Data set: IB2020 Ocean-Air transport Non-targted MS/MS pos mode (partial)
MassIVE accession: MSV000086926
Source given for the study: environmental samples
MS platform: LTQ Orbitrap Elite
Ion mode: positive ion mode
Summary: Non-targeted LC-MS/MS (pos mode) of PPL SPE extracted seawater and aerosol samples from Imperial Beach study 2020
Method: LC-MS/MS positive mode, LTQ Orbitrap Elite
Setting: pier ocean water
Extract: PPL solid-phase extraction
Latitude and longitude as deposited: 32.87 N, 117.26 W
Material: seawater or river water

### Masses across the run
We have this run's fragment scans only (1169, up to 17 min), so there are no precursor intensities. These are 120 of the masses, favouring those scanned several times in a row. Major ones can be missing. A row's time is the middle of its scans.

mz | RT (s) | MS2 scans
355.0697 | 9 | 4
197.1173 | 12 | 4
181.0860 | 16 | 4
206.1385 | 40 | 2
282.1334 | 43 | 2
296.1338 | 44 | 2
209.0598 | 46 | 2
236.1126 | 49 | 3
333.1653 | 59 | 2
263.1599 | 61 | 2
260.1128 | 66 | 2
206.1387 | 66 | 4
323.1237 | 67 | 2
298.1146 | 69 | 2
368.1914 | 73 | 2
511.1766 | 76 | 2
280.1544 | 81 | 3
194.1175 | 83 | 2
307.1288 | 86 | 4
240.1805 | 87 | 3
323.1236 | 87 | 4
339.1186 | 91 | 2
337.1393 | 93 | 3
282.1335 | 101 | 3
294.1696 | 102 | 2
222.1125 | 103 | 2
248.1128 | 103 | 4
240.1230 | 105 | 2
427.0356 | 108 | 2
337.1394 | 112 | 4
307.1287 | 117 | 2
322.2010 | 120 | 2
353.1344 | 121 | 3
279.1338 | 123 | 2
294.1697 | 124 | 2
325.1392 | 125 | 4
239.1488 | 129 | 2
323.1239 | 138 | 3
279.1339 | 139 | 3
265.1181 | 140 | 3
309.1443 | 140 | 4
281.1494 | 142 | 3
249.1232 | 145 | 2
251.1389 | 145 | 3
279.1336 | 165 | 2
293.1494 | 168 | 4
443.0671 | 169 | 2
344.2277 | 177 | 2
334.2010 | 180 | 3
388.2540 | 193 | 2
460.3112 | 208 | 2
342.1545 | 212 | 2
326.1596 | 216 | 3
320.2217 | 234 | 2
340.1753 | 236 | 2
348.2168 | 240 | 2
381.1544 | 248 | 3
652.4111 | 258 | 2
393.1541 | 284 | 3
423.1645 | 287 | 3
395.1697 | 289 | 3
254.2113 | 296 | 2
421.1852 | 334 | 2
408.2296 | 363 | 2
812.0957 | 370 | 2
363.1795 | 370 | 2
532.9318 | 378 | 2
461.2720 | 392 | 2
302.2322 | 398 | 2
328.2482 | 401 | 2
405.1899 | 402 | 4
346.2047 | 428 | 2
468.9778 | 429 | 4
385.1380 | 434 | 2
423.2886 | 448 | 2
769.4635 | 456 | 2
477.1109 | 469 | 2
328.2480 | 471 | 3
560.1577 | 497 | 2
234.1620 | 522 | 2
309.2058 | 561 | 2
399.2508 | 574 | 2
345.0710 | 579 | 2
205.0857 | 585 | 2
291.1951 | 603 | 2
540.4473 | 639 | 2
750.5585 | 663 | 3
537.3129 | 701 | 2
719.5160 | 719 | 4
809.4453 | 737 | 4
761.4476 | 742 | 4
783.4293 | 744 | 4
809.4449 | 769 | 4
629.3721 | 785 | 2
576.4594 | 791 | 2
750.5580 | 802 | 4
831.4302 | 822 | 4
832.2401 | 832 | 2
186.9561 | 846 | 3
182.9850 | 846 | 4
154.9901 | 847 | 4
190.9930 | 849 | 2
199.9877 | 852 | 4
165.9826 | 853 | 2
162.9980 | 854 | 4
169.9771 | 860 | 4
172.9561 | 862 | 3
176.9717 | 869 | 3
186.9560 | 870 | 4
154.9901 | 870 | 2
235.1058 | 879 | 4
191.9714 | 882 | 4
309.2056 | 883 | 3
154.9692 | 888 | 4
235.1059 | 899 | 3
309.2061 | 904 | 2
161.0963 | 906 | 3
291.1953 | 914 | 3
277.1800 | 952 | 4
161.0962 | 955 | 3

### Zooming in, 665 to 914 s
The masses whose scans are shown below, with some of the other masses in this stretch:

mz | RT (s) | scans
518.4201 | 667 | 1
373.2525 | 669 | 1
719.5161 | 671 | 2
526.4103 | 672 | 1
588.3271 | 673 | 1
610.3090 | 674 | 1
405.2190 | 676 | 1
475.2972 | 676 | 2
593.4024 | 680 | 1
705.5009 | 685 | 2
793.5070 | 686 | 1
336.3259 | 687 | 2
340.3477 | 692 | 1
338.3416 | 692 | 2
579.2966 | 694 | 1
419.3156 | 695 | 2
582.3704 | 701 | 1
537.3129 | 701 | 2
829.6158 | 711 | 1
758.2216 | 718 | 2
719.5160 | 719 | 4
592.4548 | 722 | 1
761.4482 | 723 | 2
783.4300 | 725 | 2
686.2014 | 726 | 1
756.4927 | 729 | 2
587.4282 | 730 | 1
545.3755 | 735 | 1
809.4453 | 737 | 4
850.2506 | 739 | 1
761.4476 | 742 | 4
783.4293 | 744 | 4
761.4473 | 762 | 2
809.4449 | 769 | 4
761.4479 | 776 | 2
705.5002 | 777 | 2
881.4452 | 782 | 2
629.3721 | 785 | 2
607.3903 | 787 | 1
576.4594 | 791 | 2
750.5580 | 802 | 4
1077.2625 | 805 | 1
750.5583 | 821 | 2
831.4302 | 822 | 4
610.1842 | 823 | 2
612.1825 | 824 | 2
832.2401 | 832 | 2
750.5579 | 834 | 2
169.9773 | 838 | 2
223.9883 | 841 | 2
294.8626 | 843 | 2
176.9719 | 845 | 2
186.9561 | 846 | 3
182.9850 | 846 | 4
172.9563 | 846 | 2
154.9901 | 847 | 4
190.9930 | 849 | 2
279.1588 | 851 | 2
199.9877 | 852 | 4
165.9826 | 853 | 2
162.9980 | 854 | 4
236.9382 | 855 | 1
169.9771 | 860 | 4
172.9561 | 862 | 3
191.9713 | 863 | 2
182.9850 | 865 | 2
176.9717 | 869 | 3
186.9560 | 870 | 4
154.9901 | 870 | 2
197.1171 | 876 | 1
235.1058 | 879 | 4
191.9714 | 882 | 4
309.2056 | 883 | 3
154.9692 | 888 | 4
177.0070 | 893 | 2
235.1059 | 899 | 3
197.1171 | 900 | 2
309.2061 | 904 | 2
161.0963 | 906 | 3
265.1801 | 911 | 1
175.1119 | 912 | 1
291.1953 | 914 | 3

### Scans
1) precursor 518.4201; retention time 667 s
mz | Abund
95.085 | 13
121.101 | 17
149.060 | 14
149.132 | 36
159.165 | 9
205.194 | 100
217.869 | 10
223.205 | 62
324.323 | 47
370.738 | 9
Tentative composition C32H56NO4+.
Peaks: 223.205 C15H27O+ | 205.194 C15H25+ | 149.132 C11H17+ | 149.060 C9H9O2+ | 121.101 C9H13+ | 95.085 C7H11+

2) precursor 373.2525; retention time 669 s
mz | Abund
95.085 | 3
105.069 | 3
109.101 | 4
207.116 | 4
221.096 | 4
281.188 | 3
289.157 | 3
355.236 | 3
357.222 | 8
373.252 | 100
Tentative composition C27H33O+.
Peaks: 373.252 C27H33O+ (precursor) | 289.157 C21H21O+ | 281.188 C20H25O+ | 221.096 C16H13O+ | 207.116 C16H15+ | 109.101 C8H13+ | 105.069 C8H9+ | 95.085 C7H11+

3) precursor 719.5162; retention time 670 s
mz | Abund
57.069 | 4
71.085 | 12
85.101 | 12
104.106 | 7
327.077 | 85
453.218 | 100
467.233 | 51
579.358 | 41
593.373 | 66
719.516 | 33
Likely formula C46H71O4P ([M+H]+, ion C46H72O4P+).
Peaks: 719.516 C46H72O4P+ (precursor) | 593.373 C37H54O4P+ | 579.358 C36H52O4P+ | 467.233 C28H36O4P+ | 453.218 C27H34O4P+ | 327.077 C18H16O4P+ | 85.101 C6H13+ | 71.085 C5H11+ | 57.069 C4H9+

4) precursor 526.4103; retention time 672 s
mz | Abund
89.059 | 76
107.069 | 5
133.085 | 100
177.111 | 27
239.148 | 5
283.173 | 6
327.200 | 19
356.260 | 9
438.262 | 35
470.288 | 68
By mass alone: 133.085 C6H13O3+, 89.059 C4H9O2+.

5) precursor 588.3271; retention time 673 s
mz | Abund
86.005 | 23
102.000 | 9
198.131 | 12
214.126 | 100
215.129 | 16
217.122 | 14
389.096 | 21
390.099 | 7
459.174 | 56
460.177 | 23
Tentative composition C31H46N3O8+. A better scan would help confirm this. Some main peaks are unassigned, so the spectrum may be mixed.

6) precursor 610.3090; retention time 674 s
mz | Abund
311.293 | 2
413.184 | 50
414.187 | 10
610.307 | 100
Tentative composition C31H45N3NaO8+. This ion alone may not settle the call.

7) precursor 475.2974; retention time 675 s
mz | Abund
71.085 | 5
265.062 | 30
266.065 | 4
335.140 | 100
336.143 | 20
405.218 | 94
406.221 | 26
Tentative composition C28H44O4P+.
Peaks: 405.218 C23H34O4P+ | 335.140 C18H24O4P+ | 265.062 C13H14O4P+ | 71.085 C5H11+

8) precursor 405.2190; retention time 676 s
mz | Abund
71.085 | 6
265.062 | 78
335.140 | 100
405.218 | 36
Likely formula C23H33O4P ([M+H]+, ion C23H34O4P+).
Peaks: 405.218 C23H34O4P+ (precursor) | 335.140 C18H24O4P+ | 265.062 C13H14O4P+ | 71.085 C5H11+
Ranked candidates for C23H33O4P [M+H]+: 17% CCC(C)(C)c1ccc(OP(=O)(OC)Oc2ccc(C(C)(C)CC)cc2)cc1 (in silico) | 83% none of these

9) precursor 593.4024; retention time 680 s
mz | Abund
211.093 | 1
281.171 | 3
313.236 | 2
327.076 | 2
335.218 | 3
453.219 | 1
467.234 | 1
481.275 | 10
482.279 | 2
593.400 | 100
Likely formula C32H58O8 ([M+Na]+, ion C32H58NaO8+).
Peaks: 593.400 C32H58NaO8+ (precursor) | 481.275 C24H42NaO8+ | 335.218 C18H32NaO4+ | 313.236 C18H33O4+ | 281.171 C14H26NaO4+ | 211.093 C9H16NaO4+

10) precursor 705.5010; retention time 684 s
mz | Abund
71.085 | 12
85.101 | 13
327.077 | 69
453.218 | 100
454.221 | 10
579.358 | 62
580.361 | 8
Tentative composition C45H70O4P+.
Peaks: 579.358 C36H52O4P+ | 453.218 C27H34O4P+ | 327.077 C18H16O4P+ | 85.101 C6H13+ | 71.085 C5H11+
Ranked candidates for C45H69O4P [M+H]+: 9% tris(2-nonylphenyl) phosphate, CCCCCCCCCc1ccccc1OP(=O)(Oc1ccccc1CCCCCCCCC)Oc1ccccc1CCCCCCCCC | 7% tris[2-(7-methyloctyl)phenyl] phosphate, CC(C)CCCCCCc1ccccc1OP(=O)(Oc1ccccc1CCCCCCC(C)C)Oc1ccccc1CCCCCCC(C)C | 7% tris(4-nonylphenyl) phosphate, CCCCCCCCCc1ccc(OP(=O)(Oc2ccc(CCCCCCCCC)cc2)Oc2ccc(CCCCCCCCC)cc2)cc1 | 4% CCCCCCC(C)(C)c1ccc(OP(=O)(Oc2ccc(C(C)(C)CCCCCC)cc2)Oc2ccc(C(C)(C)CCCCCC)cc2)cc1 (in silico) | 73% none of these

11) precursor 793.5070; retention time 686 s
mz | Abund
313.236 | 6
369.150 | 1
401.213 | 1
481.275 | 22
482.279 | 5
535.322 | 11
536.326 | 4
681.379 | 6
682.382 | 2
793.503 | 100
Tentative composition C42H74NaO12+.
Peaks: 793.503 C42H74NaO12+ (precursor) | 681.379 C34H58NaO12+ | 535.322 C28H48NaO8+ | 481.275 C24H42NaO8+ | 401.213 C18H34NaO8+ | 369.150 C16H26NaO8+ | 313.236 C18H33O4+
Ranked candidates for C42H74O12 [M+Na]+: 11% CCCCC(CC)COC(=O)CCCCC(=O)OCC(C)COC(=O)CCCCC(=O)OCC(C)COC(=O)CCCCC(=O)OCC(CC)CCCC (in silico) | 89% none of these

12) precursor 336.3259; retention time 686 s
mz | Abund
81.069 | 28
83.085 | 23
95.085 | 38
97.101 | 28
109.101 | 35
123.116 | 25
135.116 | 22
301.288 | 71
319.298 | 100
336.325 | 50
Tentatively the lipid FA 22:2 amide (C22H41NO, [M+H]+).
Peaks: 336.325 C22H42NO+ (precursor) | 319.298 C22H39O+ | 301.288 C22H37+ | 135.116 C10H15+ | 123.116 C9H15+ | 109.101 C8H13+ | 97.101 C7H13+ | 95.085 C7H11+ | 83.085 C6H11+ | 81.069 C6H9+

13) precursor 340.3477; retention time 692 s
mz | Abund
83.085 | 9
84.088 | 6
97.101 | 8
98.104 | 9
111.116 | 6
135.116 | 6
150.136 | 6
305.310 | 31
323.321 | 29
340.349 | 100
Precursor loses NH3 to 323.321, H2O + NH3 to 305.310. By mass alone: 135.116 C10H15+, 111.116 C8H15+, 97.101 C7H13+, 83.085 C6H11+.

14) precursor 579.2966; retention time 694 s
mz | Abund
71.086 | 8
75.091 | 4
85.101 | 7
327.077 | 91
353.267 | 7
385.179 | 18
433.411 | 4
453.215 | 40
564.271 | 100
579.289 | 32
Tentative composition C35H39N4O4+. A better scan would help confirm this.
Peaks: 579.289 C35H39N4O4+ (precursor) | 564.271 C34H36N4O4+• | 453.215 C29H29N2O3+ | 385.179 C26H25O3+ | 85.101 C6H13+ | 75.091 C3H11N2+ | 71.086 C5H11+
Ranked candidates for C35H38N4O4 [M+H]+: 9% CCC1=C(C)C2=NC1=CC1=C(C)C3=C(O)CC(=C4NC(=C(C)C5=NC(=C2)C(C(C)=O)=C5C)C(C)C4CCC(=O)OC)C3=N1 | 6% CCC(O)=C1C2=NC(=C1C)C=C1NC(=C3CC(=O)C4=C(C)C(=CC5=NC(=C2)C(C)=C5CC)N=C34)C(CCC(=O)OC)C1C | 85% none of these

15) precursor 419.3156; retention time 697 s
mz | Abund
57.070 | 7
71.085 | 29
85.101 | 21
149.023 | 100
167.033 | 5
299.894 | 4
Likely formula C26H42O4 ([M+H]+, ion C26H43O4+). A better scan would help confirm this.
Peaks: 167.033 C8H7O4+ | 149.023 C8H5O3+ | 85.101 C6H13+ | 71.085 C5H11+ | 57.070 C4H9+

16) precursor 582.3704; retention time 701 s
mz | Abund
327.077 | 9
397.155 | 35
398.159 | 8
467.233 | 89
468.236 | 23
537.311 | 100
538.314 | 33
Precursor loses C2H7N to 537.311. Formula candidates: C35H53NO4P+, score 0.25.

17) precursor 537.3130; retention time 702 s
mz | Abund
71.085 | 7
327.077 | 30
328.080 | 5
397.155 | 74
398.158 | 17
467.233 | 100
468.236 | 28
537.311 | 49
[M+H]+ of C33H45O4P; a weak lead is tris[4-(2-methylbutan-2-yl)phenyl] phosphate, CCC(C)(C)c1ccc(OP(=O)(Oc2ccc(C(C)(C)CC)cc2)Oc2ccc(C(C)(C)CC)cc2)cc1 or something close to it.
Peaks: 537.311 C33H46O4P+ (precursor) | 467.233 C28H36O4P+ | 397.155 C23H26O4P+ | 327.077 C18H16O4P+ | 71.085 C5H11+
Ranked candidates for C33H45O4P [M+H]+: 42% tris[4-(2-methylbutan-2-yl)phenyl] phosphate, CCC(C)(C)c1ccc(OP(=O)(Oc2ccc(C(C)(C)CC)cc2)Oc2ccc(C(C)(C)CC)cc2)cc1 | 10% tris[2-(2-methylbutan-2-yl)phenyl] phosphate, CCC(C)(C)c1ccccc1OP(=O)(Oc1ccccc1C(C)(C)CC)Oc1ccccc1C(C)(C)CC | 48% none of these

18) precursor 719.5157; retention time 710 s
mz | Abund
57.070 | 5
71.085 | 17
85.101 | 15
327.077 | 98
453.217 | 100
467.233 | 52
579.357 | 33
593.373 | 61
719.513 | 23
Likely formula C46H71O4P ([M+H]+, ion C46H72O4P+).
Peaks: 719.513 C46H72O4P+ (precursor) | 593.373 C37H54O4P+ | 579.357 C36H52O4P+ | 467.233 C28H36O4P+ | 453.217 C27H34O4P+ | 327.077 C18H16O4P+ | 85.101 C6H13+ | 71.085 C5H11+ | 57.070 C4H9+

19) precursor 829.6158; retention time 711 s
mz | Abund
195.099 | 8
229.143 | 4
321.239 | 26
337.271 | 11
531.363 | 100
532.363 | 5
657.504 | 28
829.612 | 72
Tentative composition C48H86NaO9+.
Peaks: 829.612 C48H86NaO9+ (precursor) | 657.504 C39H70NaO6+ | 531.363 C30H52NaO6+ | 337.271 C21H37O3+ | 321.239 C18H34NaO3+ | 229.143 C12H21O4+ | 195.099 C9H16NaO3+

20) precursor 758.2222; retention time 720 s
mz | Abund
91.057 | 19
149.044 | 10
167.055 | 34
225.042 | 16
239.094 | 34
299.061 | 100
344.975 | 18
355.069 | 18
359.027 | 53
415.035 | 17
Reads as siloxane background ion.

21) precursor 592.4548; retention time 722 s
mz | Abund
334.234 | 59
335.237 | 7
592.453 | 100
Likely formula C33H63NO6 ([M+Na]+, ion C33H63NNaO6+).
Peaks: 592.453 C33H63NNaO6+ (precursor) | 334.234 C18H33NNaO3+
Ranked candidates for C33H63NO6 [M+Na]+: 12% CC(C)CCCCCCCCCCC(CC(=O)NCC(=O)O)OC(=O)CC(O)CCCCCCCCCC(C)C (in silico) | 5% COC(=O)CNC(=O)CC(CCCCCCCCCC(C)C)OC(=O)CC(O)CCCCCCCCCC(C)C (in silico) | 83% none of these

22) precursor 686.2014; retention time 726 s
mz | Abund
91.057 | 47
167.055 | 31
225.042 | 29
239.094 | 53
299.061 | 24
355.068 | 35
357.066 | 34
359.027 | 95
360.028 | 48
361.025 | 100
Unassigned.

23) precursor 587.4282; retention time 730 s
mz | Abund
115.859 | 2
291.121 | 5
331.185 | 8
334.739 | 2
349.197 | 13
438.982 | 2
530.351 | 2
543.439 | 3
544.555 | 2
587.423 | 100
Tentative composition C34H60NaO6+.

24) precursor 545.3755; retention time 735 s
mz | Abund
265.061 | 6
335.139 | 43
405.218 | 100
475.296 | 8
Likely formula C33H53O4P ([M+H]+, ion C33H54O4P+).
Peaks: 475.296 C28H44O4P+ | 405.218 C23H34O4P+ | 335.139 C18H24O4P+ | 265.061 C13H14O4P+
Ranked candidates for C33H53O4P [M+H]+: 17% CCC(C)(C)c1ccc(OP(=O)(OC)Oc2ccc(C(C)(C)CC)cc2C(C)(C)CC)c(C(C)(C)CC)c1 (in silico) | 83% none of these

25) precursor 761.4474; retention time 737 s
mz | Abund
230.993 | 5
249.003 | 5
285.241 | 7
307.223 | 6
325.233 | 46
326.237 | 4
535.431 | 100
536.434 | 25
Tentatively the lipid SQDG 28:0 (C37H70O12S, [M+Na]+).
Peaks: 535.431 C31H60NaO5+ | 325.233 C17H34NaO4+ | 307.223 C17H32NaO3+ | 285.241 C17H33O3+ | 249.003 C6H10NaO7S+ | 230.993 C6H8NaO6S+

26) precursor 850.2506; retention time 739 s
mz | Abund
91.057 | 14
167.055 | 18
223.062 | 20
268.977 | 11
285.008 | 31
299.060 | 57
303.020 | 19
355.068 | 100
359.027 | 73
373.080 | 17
Reads as siloxane background ion.

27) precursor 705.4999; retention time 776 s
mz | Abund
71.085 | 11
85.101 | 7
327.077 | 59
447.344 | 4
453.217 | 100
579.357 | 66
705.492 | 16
Tentative composition C45H70O4P+.
Peaks: 705.492 C45H70O4P+ (precursor) | 579.357 C36H52O4P+ | 453.217 C27H34O4P+ | 327.077 C18H16O4P+ | 85.101 C6H13+ | 71.085 C5H11+
Ranked candidates for C45H69O4P [M+H]+: 9% tris(2-nonylphenyl) phosphate, CCCCCCCCCc1ccccc1OP(=O)(Oc1ccccc1CCCCCCCCC)Oc1ccccc1CCCCCCCCC | 7% tris[2-(7-methyloctyl)phenyl] phosphate, CC(C)CCCCCCc1ccccc1OP(=O)(Oc1ccccc1CCCCCCC(C)C)Oc1ccccc1CCCCCCC(C)C | 7% tris(4-nonylphenyl) phosphate, CCCCCCCCCc1ccc(OP(=O)(Oc2ccc(CCCCCCCCC)cc2)Oc2ccc(CCCCCCCCC)cc2)cc1 | 4% CCCCCCC(C)(C)c1ccc(OP(=O)(Oc2ccc(C(C)(C)CCCCCC)cc2)Oc2ccc(C(C)(C)CCCCCC)cc2)cc1 (in silico) | 73% none of these

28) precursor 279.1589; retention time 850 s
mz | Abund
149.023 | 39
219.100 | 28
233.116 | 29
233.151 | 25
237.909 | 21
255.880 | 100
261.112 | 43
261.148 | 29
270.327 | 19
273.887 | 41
Likely formula C16H22O4 ([M+H]+, ion C16H23O4+).

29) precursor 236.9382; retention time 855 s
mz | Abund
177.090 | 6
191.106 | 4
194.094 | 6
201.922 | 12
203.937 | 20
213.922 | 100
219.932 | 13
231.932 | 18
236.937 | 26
Reads as inorganic or metal-containing ion.

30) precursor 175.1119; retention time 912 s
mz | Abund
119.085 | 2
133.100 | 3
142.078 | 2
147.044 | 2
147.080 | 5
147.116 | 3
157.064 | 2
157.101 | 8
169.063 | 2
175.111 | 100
Composition C12H15O+; not identified further.
Peaks: 175.111 C12H15O+ (precursor) | 157.101 C12H13+ | 147.116 C11H15+ | 147.080 C10H11O+ | 142.078 C11H10+• | 133.100 C10H13+ | 119.085 C9H11+

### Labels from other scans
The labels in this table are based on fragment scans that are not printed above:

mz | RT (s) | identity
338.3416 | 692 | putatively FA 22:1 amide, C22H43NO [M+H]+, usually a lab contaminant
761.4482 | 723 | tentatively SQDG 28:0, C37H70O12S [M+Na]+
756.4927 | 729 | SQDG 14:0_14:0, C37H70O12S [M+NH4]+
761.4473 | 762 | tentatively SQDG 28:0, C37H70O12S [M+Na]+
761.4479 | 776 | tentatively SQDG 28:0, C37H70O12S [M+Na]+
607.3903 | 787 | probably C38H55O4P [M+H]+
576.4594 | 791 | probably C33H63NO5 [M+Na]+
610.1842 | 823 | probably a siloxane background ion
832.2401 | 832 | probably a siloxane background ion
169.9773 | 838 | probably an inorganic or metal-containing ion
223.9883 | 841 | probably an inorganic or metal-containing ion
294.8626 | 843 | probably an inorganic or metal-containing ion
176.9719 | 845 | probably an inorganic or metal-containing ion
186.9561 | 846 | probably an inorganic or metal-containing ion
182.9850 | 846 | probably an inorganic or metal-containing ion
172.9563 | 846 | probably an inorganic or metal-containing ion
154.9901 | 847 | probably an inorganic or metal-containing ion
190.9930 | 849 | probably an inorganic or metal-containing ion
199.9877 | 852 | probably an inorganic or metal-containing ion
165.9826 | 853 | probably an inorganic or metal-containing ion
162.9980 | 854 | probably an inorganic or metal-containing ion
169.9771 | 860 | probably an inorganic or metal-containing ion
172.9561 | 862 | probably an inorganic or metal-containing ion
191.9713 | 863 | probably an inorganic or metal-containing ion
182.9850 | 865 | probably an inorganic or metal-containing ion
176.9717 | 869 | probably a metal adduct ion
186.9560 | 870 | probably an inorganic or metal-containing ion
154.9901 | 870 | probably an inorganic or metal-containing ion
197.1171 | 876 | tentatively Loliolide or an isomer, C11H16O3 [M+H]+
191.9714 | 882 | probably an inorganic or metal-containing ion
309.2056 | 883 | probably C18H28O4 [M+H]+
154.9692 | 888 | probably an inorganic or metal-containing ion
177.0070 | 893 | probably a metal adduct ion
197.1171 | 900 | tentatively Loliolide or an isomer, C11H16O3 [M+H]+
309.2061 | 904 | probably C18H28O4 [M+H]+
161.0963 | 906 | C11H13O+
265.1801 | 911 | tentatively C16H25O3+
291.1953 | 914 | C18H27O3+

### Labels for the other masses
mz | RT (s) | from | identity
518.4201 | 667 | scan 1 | tentatively C32H56NO4+
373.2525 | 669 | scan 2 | tentatively C27H33O+
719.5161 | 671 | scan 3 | probably C46H71O4P [M+H]+
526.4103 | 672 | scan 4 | unknown
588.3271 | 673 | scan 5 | tentatively C31H46N3O8+ (the spectrum may be mixed)
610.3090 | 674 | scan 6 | tentatively C31H45N3NaO8+
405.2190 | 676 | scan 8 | probably C23H33O4P [M+H]+
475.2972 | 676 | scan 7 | tentatively C28H44O4P+
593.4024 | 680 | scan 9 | probably C32H58O8 [M+Na]+
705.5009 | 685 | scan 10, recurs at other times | tentatively C45H70O4P+ (perhaps background, or a peak's tail)
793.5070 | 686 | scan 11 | tentatively C42H74NaO12+
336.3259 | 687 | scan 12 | tentatively FA 22:2 amide, C22H41NO [M+H]+, usually a lab contaminant
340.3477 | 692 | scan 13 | unknown
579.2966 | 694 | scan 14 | tentatively C35H39N4O4+
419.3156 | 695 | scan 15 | probably C26H42O4 [M+H]+
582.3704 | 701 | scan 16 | unknown
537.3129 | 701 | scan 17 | tentatively tris[4-(2-methylbutan-2-yl)phenyl] phosphate or an isomer, C33H45O4P [M+H]+, usually a lab contaminant
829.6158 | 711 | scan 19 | tentatively C48H86NaO9+
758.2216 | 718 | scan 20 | probably a siloxane background ion
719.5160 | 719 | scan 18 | probably C46H71O4P [M+H]+
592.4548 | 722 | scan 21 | probably C33H63NO6 [M+Na]+
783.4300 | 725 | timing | probably [M+2Na-H]+ of the molecule that gives 756.4927 (SQDG 14:0_14:0)
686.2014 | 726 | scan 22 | unknown
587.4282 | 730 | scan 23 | tentatively C34H60NaO6+
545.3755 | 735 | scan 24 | probably C33H53O4P [M+H]+
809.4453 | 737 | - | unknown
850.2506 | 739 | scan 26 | probably a siloxane background ion
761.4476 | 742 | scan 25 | tentatively SQDG 28:0, C37H70O12S [M+Na]+
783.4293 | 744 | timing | probably [M+2Na-H]+ of the molecule that gives 761.4476 (tentatively SQDG 28:0)
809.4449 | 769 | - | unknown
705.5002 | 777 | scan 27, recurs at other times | tentatively C45H70O4P+ (perhaps background, or a peak's tail)
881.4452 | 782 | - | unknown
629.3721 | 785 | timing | probably [M+Na]+ of the molecule that gives 607.3903 (C38H55O4P)
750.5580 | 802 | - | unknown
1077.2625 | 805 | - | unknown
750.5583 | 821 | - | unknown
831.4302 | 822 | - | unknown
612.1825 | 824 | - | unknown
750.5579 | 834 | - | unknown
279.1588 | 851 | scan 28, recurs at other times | probably C16H22O4 [M+H]+ (perhaps background, or a peak's tail)
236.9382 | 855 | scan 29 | probably an inorganic or metal-containing ion
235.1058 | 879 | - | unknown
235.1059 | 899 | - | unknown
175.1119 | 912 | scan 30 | C12H15O+

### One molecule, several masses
- At 729 s, 2 masses probably come from one molecule, SQDG 14:0_14:0 (C37H70O12S): 756.4927 [M+NH4]+ and 783.4300 [M+2Na-H]+.
- At 742 s, 2 masses probably come from one molecule, tentatively SQDG 28:0 (C37H70O12S): 761.4476 [M+Na]+ and 783.4293 [M+2Na-H]+.
- At 787 s, 2 masses probably come from one molecule, C38H55O4P: 607.3903 [M+H]+ and 629.3721 [M+Na]+.